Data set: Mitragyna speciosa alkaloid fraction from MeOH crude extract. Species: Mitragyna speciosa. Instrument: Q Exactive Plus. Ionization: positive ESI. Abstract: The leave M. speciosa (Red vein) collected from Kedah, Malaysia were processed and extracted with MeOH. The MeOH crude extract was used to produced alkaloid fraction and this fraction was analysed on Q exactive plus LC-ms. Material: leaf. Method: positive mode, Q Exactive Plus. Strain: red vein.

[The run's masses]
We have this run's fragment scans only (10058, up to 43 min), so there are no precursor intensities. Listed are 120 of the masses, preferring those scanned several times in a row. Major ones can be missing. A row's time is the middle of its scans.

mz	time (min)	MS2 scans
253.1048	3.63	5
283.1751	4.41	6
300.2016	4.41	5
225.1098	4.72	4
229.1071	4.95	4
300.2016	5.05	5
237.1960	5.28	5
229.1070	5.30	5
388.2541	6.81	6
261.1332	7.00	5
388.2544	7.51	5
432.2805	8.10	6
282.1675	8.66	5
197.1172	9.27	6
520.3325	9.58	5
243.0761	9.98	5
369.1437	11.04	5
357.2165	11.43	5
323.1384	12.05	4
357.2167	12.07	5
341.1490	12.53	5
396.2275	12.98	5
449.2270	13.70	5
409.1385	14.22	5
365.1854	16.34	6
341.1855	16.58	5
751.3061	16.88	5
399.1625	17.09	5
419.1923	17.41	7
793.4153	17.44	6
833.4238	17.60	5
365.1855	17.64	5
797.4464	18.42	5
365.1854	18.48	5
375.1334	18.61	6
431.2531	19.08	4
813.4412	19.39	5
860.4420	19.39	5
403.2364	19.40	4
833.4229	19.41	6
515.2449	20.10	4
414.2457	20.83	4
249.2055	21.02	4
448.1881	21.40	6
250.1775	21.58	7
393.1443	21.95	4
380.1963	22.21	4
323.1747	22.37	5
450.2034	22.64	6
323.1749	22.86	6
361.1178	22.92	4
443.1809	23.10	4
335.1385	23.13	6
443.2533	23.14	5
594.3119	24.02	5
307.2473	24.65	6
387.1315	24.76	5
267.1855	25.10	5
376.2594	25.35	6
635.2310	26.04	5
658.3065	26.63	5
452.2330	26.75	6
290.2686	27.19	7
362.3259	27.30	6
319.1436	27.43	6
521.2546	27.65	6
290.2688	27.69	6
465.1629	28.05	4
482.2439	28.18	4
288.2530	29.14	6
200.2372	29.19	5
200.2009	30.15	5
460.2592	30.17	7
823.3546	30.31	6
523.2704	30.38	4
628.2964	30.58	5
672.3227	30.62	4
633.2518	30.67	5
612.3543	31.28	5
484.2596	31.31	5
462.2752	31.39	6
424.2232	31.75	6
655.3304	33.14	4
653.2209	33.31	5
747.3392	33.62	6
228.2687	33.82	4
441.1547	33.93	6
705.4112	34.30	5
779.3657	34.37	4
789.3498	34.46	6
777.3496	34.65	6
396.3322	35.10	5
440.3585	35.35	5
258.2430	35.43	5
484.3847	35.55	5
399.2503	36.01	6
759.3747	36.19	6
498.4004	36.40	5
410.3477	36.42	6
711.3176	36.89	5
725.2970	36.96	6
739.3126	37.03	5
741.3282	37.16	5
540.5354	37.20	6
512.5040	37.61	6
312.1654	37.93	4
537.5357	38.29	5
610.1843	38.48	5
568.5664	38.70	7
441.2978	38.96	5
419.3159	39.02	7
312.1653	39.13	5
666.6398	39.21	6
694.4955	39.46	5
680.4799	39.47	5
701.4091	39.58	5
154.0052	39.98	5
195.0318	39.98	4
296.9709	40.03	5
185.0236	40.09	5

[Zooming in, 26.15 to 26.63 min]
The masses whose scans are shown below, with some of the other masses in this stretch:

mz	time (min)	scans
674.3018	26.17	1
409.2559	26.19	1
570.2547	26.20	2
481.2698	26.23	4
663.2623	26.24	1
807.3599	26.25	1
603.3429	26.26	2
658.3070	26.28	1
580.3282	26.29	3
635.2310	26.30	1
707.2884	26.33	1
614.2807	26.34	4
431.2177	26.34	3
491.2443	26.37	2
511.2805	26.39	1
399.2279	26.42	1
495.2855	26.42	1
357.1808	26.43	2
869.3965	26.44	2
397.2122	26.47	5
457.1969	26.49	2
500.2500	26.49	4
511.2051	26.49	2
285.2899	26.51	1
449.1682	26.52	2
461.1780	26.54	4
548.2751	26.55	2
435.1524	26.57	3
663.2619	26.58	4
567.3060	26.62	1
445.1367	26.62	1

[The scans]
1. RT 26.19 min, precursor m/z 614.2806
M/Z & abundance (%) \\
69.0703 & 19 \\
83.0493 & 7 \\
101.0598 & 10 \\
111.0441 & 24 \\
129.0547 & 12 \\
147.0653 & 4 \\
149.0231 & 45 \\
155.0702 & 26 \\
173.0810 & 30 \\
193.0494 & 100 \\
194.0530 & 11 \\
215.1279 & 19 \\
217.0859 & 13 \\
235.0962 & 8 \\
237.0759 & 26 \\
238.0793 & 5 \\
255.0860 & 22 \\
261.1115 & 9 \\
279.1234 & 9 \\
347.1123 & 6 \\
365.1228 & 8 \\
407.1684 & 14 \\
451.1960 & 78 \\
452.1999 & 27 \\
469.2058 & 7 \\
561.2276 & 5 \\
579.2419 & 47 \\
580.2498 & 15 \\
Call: Ion C29H44NO13+, likely [M+NH4]+ of C29H40O13; structure open. (p = 0.97).
Peak formulas, by exact mass:
- 580.2498: C29H40O12+•
- 579.2419: C29H39O12+ (H2O + NH3 lost)
- 469.2058: C23H33O10+ (C6H11NO3 lost)
- 451.1960: C23H31O9+ (C6H13NO4 lost)
- 407.1684: C21H27O8+
- 365.1228: C18H21O8+
- 347.1123: C18H19O7+
- 279.1234: C15H19O5+
- 261.1115: C15H17O4+
- 255.0860: C12H15O6+
- 237.0759: C12H13O5+
- 235.0962: C13H15O4+
- 217.0859: C13H13O3+
- 215.1279: C11H19O4+
- 193.0494: C10H9O4+
- 173.0810: C8H13O4+
- 155.0702: C8H11O3+
- 149.0231: C8H5O3+
- 147.0653: C6H11O4+
- 129.0547: C6H9O3+
- 111.0441: C6H7O2+
- 101.0598: C5H9O2+
- 83.0493: C5H7O+
- 69.0703: C5H9+

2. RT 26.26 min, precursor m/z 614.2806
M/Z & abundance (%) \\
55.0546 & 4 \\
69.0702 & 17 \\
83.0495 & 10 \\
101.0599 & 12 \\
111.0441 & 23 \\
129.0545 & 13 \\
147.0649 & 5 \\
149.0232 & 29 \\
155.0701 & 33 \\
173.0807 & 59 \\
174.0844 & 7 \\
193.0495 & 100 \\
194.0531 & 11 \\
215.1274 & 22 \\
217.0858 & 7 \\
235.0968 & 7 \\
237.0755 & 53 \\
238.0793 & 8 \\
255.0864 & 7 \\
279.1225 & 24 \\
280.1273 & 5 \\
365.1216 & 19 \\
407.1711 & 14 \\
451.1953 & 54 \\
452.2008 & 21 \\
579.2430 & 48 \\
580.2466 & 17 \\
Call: Ion C29H44NO13+, likely [M+NH4]+ of C29H40O13; structure open. (p = 0.98).
Peak formulas, by exact mass:
- 579.2430: C29H39O12+ (H2O + NH3 lost)
- 451.1953: C23H31O9+ (C6H13NO4 lost)
- 407.1711: C21H27O8+
- 365.1216: C18H21O8+
- 279.1225: C15H19O5+
- 255.0864: C12H15O6+
- 237.0755: C12H13O5+
- 235.0968: C13H15O4+
- 217.0858: C13H13O3+
- 215.1274: C11H19O4+
- 193.0495: C10H9O4+
- 173.0807: C8H13O4+
- 155.0701: C8H11O3+
- 149.0232: C8H5O3+
- 147.0649: C6H11O4+
- 129.0545: C6H9O3+
- 111.0441: C6H7O2+
- 101.0599: C5H9O2+
- 83.0495: C5H7O+
- 69.0702: C5H9+
- 55.0546: C4H7+

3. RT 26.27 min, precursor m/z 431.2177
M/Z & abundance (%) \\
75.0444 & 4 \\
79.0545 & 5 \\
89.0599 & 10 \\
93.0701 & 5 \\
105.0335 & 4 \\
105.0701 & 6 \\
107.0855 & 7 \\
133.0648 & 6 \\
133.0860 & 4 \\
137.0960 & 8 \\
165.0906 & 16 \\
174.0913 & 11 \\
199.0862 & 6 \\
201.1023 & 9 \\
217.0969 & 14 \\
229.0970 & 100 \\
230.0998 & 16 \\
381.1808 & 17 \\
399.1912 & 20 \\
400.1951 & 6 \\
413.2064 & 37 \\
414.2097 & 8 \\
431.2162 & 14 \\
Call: Ion C23H31N2O6+, likely [M+H]+ of C23H30N2O6; structure open. (p = 0.99).
Peak formulas, by exact mass:
- 431.2162: C23H31N2O6+ (precursor)
- 413.2064: C23H29N2O5+ (H2O lost)
- 399.1912: C22H27N2O5+ (CH4O lost)
- 381.1808: C22H25N2O4+
- 229.0970: C13H13N2O2+
- 217.0969: C12H13N2O2+
- 201.1023: C12H13N2O+
- 199.0862: C12H11N2O+
- 174.0913: C11H12NO+
- 165.0906: C10H13O2+
- 137.0960: C9H13O+
- 133.0648: C9H9O+
- 107.0855: C8H11+
- 105.0701: C8H9+
- 105.0335: C7H5O+
- 93.0701: C7H9+
- 79.0545: C6H7+
- 75.0444: C3H7O2+

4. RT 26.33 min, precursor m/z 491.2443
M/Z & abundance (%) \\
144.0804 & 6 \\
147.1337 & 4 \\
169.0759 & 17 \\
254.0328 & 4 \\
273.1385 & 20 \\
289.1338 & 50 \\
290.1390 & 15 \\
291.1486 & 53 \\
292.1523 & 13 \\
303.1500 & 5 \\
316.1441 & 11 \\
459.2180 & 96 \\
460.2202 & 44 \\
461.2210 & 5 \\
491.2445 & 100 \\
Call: Ion formula probably C31H31N4O2+. (p = 0.77).
Peak formulas, by exact mass:
- 491.2445: C31H31N4O2+ (precursor)
- 459.2180: C30H27N4O+ (CH4O lost)
- 316.1441: C20H18N3O+ (C11H13NO lost)
- 303.1500: C20H19N2O+ (C11H12N2O lost)
- 291.1486: C19H19N2O+
- 289.1338: C19H17N2O+
- 273.1385: C19H17N2+
- 169.0759: C11H9N2+
- 144.0804: C10H10N+

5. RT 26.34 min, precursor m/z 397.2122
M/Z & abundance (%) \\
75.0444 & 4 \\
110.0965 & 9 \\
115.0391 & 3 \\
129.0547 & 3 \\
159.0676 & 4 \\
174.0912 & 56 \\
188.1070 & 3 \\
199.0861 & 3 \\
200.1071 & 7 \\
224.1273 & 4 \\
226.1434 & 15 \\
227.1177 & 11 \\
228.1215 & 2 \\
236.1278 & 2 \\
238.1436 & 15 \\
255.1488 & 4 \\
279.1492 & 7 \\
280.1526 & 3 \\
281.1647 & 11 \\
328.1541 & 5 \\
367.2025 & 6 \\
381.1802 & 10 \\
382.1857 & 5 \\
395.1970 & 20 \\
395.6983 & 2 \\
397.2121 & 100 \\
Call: Ion C23H29N2O4+, likely [M+H]+ of C23H28N2O4; structure open. (p = 0.95).
Structure candidates for C23H28N2O4 [M+H]+, most likely first:
- Paynantheine, C=CC1CN2CCc3c([nH]c4cccc(OC)c34)C2CC1C(=COC)C(=O)OC (0.46)
- something else (0.54)
Peak formulas, by exact mass:
- 397.2121: C23H29N2O4+ (precursor)
- 381.1802: C22H25N2O4+ (CH4 lost)
- 367.2025: C22H27N2O3+ (CH2O lost)
- 328.1541: C19H22NO4+ (C4H7N lost)
- 281.1647: C18H21N2O+ (C5H8O3 lost)
- 279.1492: C18H19N2O+ (C5H10O3 lost)
- 255.1488: C16H19N2O+ (C7H10O3 lost)
- 238.1436: C13H20NO3+ (C10H9NO lost)
- 236.1278: C13H18NO3+ (C10H11NO lost)
- 227.1177: C14H15N2O+ (C9H14O3 lost)
- 226.1434: C12H20NO3+ (C11H9NO lost)
- 224.1273: C12H18NO3+ (C11H11NO lost)
- 200.1071: C13H14NO+ (C10H15NO3 lost)
- 199.0861: C12H11N2O+ (C11H18O3 lost)
- 188.1070: C12H14NO+
- 174.0912: C11H12NO+
- 129.0547: C6H9O3+
- 115.0391: C5H7O3+
- 110.0965: C7H12N+
- 75.0444: C3H7O2+

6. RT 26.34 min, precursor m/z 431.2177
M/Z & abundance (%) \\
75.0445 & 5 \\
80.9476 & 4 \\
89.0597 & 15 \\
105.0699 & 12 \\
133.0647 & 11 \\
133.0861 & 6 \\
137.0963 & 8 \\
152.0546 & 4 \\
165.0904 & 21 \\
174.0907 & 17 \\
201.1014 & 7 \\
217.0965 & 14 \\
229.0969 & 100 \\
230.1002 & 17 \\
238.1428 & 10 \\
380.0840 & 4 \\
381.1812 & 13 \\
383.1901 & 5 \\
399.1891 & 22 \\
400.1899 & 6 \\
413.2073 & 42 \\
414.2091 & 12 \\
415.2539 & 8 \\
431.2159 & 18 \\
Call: Ion C23H31N2O6+, likely [M+H]+ of C23H30N2O6; structure open. (p = 0.99).
Peak formulas, by exact mass:
- 431.2159: C23H31N2O6+ (precursor)
- 413.2073: C23H29N2O5+ (H2O lost)
- 381.1812: C22H25N2O4+
- 238.1428: C13H20NO3+ (C10H11NO3 lost)
- 229.0969: C13H13N2O2+
- 217.0965: C12H13N2O2+
- 201.1014: C12H13N2O+
- 174.0907: C11H12NO+
- 165.0904: C10H13O2+
- 152.0546: C4H10NO5+
- 137.0963: C9H13O+
- 133.0647: C9H9O+
- 105.0699: C8H9+
- 75.0445: C3H7O2+

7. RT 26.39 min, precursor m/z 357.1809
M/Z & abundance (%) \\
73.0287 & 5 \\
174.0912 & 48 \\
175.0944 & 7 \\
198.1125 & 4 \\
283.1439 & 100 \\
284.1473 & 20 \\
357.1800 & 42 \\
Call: Ion C20H25N2O4+, likely [M+H]+ of C20H24N2O4; structure open. (p = 0.92). Class: Indoles and derivatives.
Peak formulas, by exact mass:
- 357.1800: C20H25N2O4+ (precursor)
- 283.1439: C17H19N2O2+ (C3H6O2 lost)
- 198.1125: C10H16NO3+ (C10H9NO lost)
- 174.0912: C11H12NO+ (C9H13NO3 lost)
- 73.0287: C3H5O2+

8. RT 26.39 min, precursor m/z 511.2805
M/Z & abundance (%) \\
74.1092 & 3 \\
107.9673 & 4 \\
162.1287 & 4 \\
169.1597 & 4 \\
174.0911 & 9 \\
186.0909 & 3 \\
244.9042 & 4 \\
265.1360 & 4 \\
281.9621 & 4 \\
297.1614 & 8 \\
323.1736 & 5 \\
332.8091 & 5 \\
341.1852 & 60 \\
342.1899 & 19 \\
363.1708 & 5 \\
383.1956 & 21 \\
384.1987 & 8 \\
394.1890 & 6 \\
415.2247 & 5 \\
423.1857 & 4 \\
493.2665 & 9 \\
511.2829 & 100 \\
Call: By mass alone: 169.1597 C11H21O+, 162.1287 C11H16N+.

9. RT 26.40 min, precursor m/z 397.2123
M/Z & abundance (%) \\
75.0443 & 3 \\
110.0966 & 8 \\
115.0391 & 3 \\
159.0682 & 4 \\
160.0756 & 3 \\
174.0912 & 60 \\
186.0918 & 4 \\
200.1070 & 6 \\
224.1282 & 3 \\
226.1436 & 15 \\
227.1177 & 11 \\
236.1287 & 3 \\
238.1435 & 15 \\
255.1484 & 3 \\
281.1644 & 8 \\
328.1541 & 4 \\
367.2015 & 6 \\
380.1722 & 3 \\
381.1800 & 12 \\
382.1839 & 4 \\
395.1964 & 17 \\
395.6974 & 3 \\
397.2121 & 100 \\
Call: Ion C23H29N2O4+, likely [M+H]+ of C23H28N2O4; structure open. (p = 0.96).
Structure candidates for C23H28N2O4 [M+H]+, most likely first:
- Paynantheine, C=CC1CN2CCc3c([nH]c4cccc(OC)c34)C2CC1C(=COC)C(=O)OC (0.46)
- something else (0.54)
Peak formulas, by exact mass:
- 397.2121: C23H29N2O4+ (precursor)
- 381.1800: C22H25N2O4+ (CH4 lost)
- 367.2015: C22H27N2O3+ (CH2O lost)
- 328.1541: C19H22NO4+ (C4H7N lost)
- 281.1644: C18H21N2O+ (C5H8O3 lost)
- 255.1484: C16H19N2O+ (C7H10O3 lost)
- 238.1435: C13H20NO3+ (C10H9NO lost)
- 236.1287: C13H18NO3+ (C10H11NO lost)
- 227.1177: C14H15N2O+ (C9H14O3 lost)
- 226.1436: C12H20NO3+ (C11H9NO lost)
- 224.1282: C12H18NO3+ (C11H11NO lost)
- 200.1070: C13H14NO+ (C10H15NO3 lost)
- 186.0918: C12H12NO+
- 174.0912: C11H12NO+
- 160.0756: C10H10NO+
- 115.0391: C5H7O3+
- 110.0966: C7H12N+
- 75.0443: C3H7O2+

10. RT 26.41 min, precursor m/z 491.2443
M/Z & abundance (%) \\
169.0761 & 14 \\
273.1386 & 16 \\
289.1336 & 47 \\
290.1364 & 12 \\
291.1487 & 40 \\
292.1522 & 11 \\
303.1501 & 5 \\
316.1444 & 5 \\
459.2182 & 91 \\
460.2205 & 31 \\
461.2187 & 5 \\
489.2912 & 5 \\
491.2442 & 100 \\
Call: Ion formula probably C31H31N4O2+. (p = 0.77).
Peak formulas, by exact mass:
- 491.2442: C31H31N4O2+ (precursor)
- 459.2182: C30H27N4O+ (CH4O lost)
- 316.1444: C20H18N3O+ (C11H13NO lost)
- 303.1501: C20H19N2O+ (C11H12N2O lost)
- 291.1487: C19H19N2O+
- 289.1336: C19H17N2O+
- 273.1386: C19H17N2+
- 169.0761: C11H9N2+

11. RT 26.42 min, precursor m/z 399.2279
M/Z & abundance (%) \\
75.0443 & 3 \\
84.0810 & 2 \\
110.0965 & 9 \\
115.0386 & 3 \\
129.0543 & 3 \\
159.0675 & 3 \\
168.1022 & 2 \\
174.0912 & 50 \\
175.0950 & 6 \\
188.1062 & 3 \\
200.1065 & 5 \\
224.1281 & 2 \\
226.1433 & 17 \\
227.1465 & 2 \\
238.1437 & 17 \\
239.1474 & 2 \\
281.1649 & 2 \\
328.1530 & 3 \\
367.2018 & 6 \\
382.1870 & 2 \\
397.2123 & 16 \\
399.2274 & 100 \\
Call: Formula C23H30N2O4, ion [M+H]+. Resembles Mitragynine (CCC1CN2CCc3c([nH]c4cccc(OC)c34)C2CC1C(=COC)C(=O)OC) but not peak for peak; possibly an isomer. Class: Corynanthean-type alkaloids.
Peak formulas, by exact mass:
- 399.2274: C23H31N2O4+ (precursor)
- 367.2018: C22H27N2O3+ (CH4O lost)
- 238.1437: C13H20NO3+ (C10H11NO lost)
- 226.1433: C12H20NO3+ (C11H11NO lost)
- 224.1281: C12H18NO3+ (C11H13NO lost)
- 200.1065: C13H14NO+ (C10H17NO3 lost)
- 188.1062: C12H14NO+
- 174.0912: C11H12NO+
- 168.1022: C9H14NO2+
- 129.0543: C6H9O3+
- 110.0965: C7H12N+
- 75.0443: C3H7O2+

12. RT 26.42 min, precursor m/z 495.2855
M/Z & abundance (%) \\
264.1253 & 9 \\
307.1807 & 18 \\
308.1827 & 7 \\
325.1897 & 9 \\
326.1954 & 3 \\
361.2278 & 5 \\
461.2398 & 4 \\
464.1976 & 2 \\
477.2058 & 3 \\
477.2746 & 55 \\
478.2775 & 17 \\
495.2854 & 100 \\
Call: Ion formula probably C29H39N2O5+. (p = 0.69).
Peak formulas, by exact mass:
- 495.2854: C29H39N2O5+ (precursor)
- 477.2746: C29H37N2O4+ (H2O lost)
- 361.2278: C24H29N2O+ (C5H10O4 lost)
- 325.1897: C20H25N2O2+ (C9H14O3 lost)
- 307.1807: C20H23N2O+ (C9H16O4 lost)
- 264.1253: C17H16N2O+•

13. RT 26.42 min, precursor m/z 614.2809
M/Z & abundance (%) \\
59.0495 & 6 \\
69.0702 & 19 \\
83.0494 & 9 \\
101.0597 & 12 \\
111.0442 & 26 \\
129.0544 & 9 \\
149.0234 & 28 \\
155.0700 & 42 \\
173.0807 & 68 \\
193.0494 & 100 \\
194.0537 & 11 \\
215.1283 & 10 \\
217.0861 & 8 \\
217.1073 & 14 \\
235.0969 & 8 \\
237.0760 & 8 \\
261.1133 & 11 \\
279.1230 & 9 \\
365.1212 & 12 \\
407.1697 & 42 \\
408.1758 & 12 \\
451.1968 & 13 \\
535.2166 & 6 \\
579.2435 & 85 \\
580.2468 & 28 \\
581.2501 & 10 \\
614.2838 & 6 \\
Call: Ion C29H44NO13+, likely [M+NH4]+ of C29H40O13; structure open. (p = 0.97).
Peak formulas, by exact mass:
- 614.2838: C29H44NO13+ (precursor)
- 579.2435: C29H39O12+ (H2O + NH3 lost)
- 535.2166: C27H35O11+
- 451.1968: C23H31O9+ (C6H13NO4 lost)
- 407.1697: C21H27O8+
- 365.1212: C18H21O8+
- 279.1230: C15H19O5+
- 261.1133: C15H17O4+
- 237.0760: C12H13O5+
- 235.0969: C13H15O4+
- 217.1073: C10H17O5+
- 217.0861: C13H13O3+
- 215.1283: C11H19O4+
- 193.0494: C10H9O4+
- 173.0807: C8H13O4+
- 155.0700: C8H11O3+
- 149.0234: C8H5O3+
- 129.0544: C6H9O3+
- 111.0442: C6H7O2+
- 101.0597: C5H9O2+
- 83.0494: C5H7O+
- 69.0702: C5H9+
- 59.0495: C3H7O+

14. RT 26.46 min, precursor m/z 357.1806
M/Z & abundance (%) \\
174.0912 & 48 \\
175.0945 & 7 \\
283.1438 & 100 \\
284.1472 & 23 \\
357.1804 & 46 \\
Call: Ion C20H25N2O4+, likely [M+H]+ of C20H24N2O4; structure open. (p = 0.92). Class: Indoles and derivatives.
Peak formulas, by exact mass:
- 357.1804: C20H25N2O4+ (precursor)
- 283.1438: C17H19N2O2+ (C3H6O2 lost)
- 174.0912: C11H12NO+ (C9H13NO3 lost)

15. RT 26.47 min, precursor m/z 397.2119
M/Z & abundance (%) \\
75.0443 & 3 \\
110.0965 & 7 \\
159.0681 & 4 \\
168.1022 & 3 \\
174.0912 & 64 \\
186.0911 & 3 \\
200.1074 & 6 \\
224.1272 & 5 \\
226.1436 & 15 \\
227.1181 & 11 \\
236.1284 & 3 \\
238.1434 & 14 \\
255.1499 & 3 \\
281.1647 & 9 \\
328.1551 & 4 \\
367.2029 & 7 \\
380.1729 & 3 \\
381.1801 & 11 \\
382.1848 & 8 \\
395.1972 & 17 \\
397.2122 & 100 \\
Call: Ion C23H29N2O4+, likely [M+H]+ of C23H28N2O4; structure open. (p = 0.96).
Structure candidates for C23H28N2O4 [M+H]+, most likely first:
- Paynantheine, C=CC1CN2CCc3c([nH]c4cccc(OC)c34)C2CC1C(=COC)C(=O)OC (0.46)
- something else (0.54)
Peak formulas, by exact mass:
- 397.2122: C23H29N2O4+ (precursor)
- 381.1801: C22H25N2O4+ (CH4 lost)
- 367.2029: C22H27N2O3+ (CH2O lost)
- 328.1551: C19H22NO4+ (C4H7N lost)
- 281.1647: C18H21N2O+ (C5H8O3 lost)
- 255.1499: C16H19N2O+ (C7H10O3 lost)
- 238.1434: C13H20NO3+ (C10H9NO lost)
- 236.1284: C13H18NO3+ (C10H11NO lost)
- 227.1181: C14H15N2O+ (C9H14O3 lost)
- 226.1436: C12H20NO3+ (C11H9NO lost)
- 224.1272: C12H18NO3+ (C11H11NO lost)
- 200.1074: C13H14NO+ (C10H15NO3 lost)
- 186.0911: C12H12NO+
- 174.0912: C11H12NO+
- 168.1022: C9H14NO2+
- 110.0965: C7H12N+
- 75.0443: C3H7O2+

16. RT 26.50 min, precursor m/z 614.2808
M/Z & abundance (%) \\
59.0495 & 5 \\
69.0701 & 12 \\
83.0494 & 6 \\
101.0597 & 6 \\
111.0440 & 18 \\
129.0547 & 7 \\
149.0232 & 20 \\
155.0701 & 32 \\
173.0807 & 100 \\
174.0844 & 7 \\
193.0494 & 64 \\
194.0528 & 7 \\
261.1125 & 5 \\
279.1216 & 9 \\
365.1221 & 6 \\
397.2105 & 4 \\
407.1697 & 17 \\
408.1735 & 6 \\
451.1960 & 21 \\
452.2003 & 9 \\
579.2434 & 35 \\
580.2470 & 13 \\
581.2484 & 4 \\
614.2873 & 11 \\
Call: Ion C29H44NO13+, likely [M+NH4]+ of C29H40O13; structure open. (p = 0.98).
Peak formulas, by exact mass:
- 614.2873: C29H44NO13+ (precursor)
- 579.2434: C29H39O12+ (H2O + NH3 lost)
- 451.1960: C23H31O9+ (C6H13NO4 lost)
- 407.1697: C21H27O8+
- 365.1221: C18H21O8+
- 279.1216: C15H19O5+
- 261.1125: C15H17O4+
- 193.0494: C10H9O4+
- 173.0807: C8H13O4+
- 155.0701: C8H11O3+
- 149.0232: C8H5O3+
- 129.0547: C6H9O3+
- 111.0440: C6H7O2+
- 101.0597: C5H9O2+
- 83.0494: C5H7O+
- 69.0701: C5H9+
- 59.0495: C3H7O+

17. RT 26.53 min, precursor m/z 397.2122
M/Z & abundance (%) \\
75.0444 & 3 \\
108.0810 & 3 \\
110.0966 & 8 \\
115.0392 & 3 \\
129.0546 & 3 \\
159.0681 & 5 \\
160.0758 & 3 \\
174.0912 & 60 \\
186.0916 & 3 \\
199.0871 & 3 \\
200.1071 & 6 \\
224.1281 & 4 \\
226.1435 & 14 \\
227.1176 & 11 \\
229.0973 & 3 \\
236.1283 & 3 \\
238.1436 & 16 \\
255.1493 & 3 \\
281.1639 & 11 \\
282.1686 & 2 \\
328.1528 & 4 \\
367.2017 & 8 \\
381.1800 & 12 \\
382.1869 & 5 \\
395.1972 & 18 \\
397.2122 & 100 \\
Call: Ion C23H29N2O4+, likely [M+H]+ of C23H28N2O4; structure open. (p = 0.96).
Structure candidates for C23H28N2O4 [M+H]+, most likely first:
- Paynantheine, C=CC1CN2CCc3c([nH]c4cccc(OC)c34)C2CC1C(=COC)C(=O)OC (0.46)
- something else (0.54)
Peak formulas, by exact mass:
- 397.2122: C23H29N2O4+ (precursor)
- 381.1800: C22H25N2O4+ (CH4 lost)
- 367.2017: C22H27N2O3+ (CH2O lost)
- 328.1528: C19H22NO4+ (C4H7N lost)
- 281.1639: C18H21N2O+ (C5H8O3 lost)
- 255.1493: C16H19N2O+ (C7H10O3 lost)
- 238.1436: C13H20NO3+ (C10H9NO lost)
- 236.1283: C13H18NO3+ (C10H11NO lost)
- 229.0973: C13H13N2O2+ (C10H16O2 lost)
- 227.1176: C14H15N2O+ (C9H14O3 lost)
- 226.1435: C12H20NO3+ (C11H9NO lost)
- 224.1281: C12H18NO3+ (C11H11NO lost)
- 200.1071: C13H14NO+ (C10H15NO3 lost)
- 199.0871: C12H11N2O+ (C11H18O3 lost)
- 186.0916: C12H12NO+
- 174.0912: C11H12NO+
- 160.0758: C10H10NO+
- 129.0546: C6H9O3+
- 115.0392: C5H7O3+
- 110.0966: C7H12N+
- 108.0810: C7H10N+
- 75.0444: C3H7O2+

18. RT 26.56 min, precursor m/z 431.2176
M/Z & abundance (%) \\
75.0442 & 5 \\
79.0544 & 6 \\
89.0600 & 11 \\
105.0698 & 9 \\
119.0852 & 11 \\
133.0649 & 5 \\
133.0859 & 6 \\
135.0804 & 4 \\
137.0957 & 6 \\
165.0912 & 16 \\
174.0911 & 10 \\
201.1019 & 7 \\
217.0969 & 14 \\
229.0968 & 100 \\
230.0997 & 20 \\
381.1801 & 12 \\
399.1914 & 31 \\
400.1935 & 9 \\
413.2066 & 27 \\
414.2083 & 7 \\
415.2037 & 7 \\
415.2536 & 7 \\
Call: Ion C23H31N2O6+, likely [M+H]+ of C23H30N2O6; structure open. (p = 0.99).
Peak formulas, by exact mass:
- 413.2066: C23H29N2O5+ (H2O lost)
- 399.1914: C22H27N2O5+ (CH4O lost)
- 381.1801: C22H25N2O4+
- 229.0968: C13H13N2O2+
- 217.0969: C12H13N2O2+
- 201.1019: C12H13N2O+
- 174.0911: C11H12NO+
- 165.0912: C10H13O2+
- 137.0957: C9H13O+
- 135.0804: C9H11O+
- 133.0649: C9H9O+
- 119.0852: C9H11+
- 105.0698: C8H9+
- 79.0544: C6H7+
- 75.0442: C3H7O2+

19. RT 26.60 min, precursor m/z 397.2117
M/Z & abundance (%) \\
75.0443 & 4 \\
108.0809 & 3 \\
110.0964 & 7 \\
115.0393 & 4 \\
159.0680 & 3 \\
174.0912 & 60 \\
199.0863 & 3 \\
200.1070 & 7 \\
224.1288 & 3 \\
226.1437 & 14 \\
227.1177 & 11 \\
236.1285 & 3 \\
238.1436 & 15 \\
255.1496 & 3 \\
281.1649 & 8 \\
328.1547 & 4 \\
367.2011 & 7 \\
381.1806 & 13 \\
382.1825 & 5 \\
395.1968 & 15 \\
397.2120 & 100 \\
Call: Ion C23H29N2O4+, likely [M+H]+ of C23H28N2O4; structure open. (p = 0.96).
Structure candidates for C23H28N2O4 [M+H]+, most likely first:
- Paynantheine, C=CC1CN2CCc3c([nH]c4cccc(OC)c34)C2CC1C(=COC)C(=O)OC (0.46)
- something else (0.54)
Peak formulas, by exact mass:
- 397.2120: C23H29N2O4+ (precursor)
- 381.1806: C22H25N2O4+ (CH4 lost)
- 367.2011: C22H27N2O3+ (CH2O lost)
- 328.1547: C19H22NO4+ (C4H7N lost)
- 281.1649: C18H21N2O+ (C5H8O3 lost)
- 255.1496: C16H19N2O+ (C7H10O3 lost)
- 238.1436: C13H20NO3+ (C10H9NO lost)
- 236.1285: C13H18NO3+ (C10H11NO lost)
- 227.1177: C14H15N2O+ (C9H14O3 lost)
- 226.1437: C12H20NO3+ (C11H9NO lost)
- 224.1288: C12H18NO3+ (C11H11NO lost)
- 200.1070: C13H14NO+ (C10H15NO3 lost)
- 199.0863: C12H11N2O+ (C11H18O3 lost)
- 174.0912: C11H12NO+
- 115.0393: C5H7O3+
- 110.0964: C7H12N+
- 108.0809: C7H10N+
- 75.0443: C3H7O2+

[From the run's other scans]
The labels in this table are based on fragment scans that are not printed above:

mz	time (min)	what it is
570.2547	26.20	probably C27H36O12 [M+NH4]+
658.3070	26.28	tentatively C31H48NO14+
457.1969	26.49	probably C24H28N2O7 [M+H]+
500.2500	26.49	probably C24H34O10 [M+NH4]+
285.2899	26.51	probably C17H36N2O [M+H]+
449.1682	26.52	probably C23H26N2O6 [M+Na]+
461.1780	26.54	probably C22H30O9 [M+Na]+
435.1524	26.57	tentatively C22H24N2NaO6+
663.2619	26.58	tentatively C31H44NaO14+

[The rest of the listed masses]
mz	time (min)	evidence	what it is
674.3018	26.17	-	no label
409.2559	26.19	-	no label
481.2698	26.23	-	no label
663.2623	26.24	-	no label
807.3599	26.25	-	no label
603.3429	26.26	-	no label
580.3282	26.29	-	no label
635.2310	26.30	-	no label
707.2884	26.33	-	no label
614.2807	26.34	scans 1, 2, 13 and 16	probably C29H40O13 [M+NH4]+
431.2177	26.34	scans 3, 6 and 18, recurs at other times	probably C23H30N2O6 [M+H]+ (perhaps background, or a peak's tail)
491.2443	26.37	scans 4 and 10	tentatively C31H31N4O2+
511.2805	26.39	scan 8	no label
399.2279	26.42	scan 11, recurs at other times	tentatively Mitragynine or an isomer, C23H30N2O4 [M+H]+ (perhaps background, or a peak's tail)
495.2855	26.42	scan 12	tentatively C29H39N2O5+
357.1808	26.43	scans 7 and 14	probably C20H24N2O4 [M+H]+
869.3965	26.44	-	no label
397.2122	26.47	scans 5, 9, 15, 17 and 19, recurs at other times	probably C23H28N2O4 [M+H]+ (perhaps background, or a peak's tail)
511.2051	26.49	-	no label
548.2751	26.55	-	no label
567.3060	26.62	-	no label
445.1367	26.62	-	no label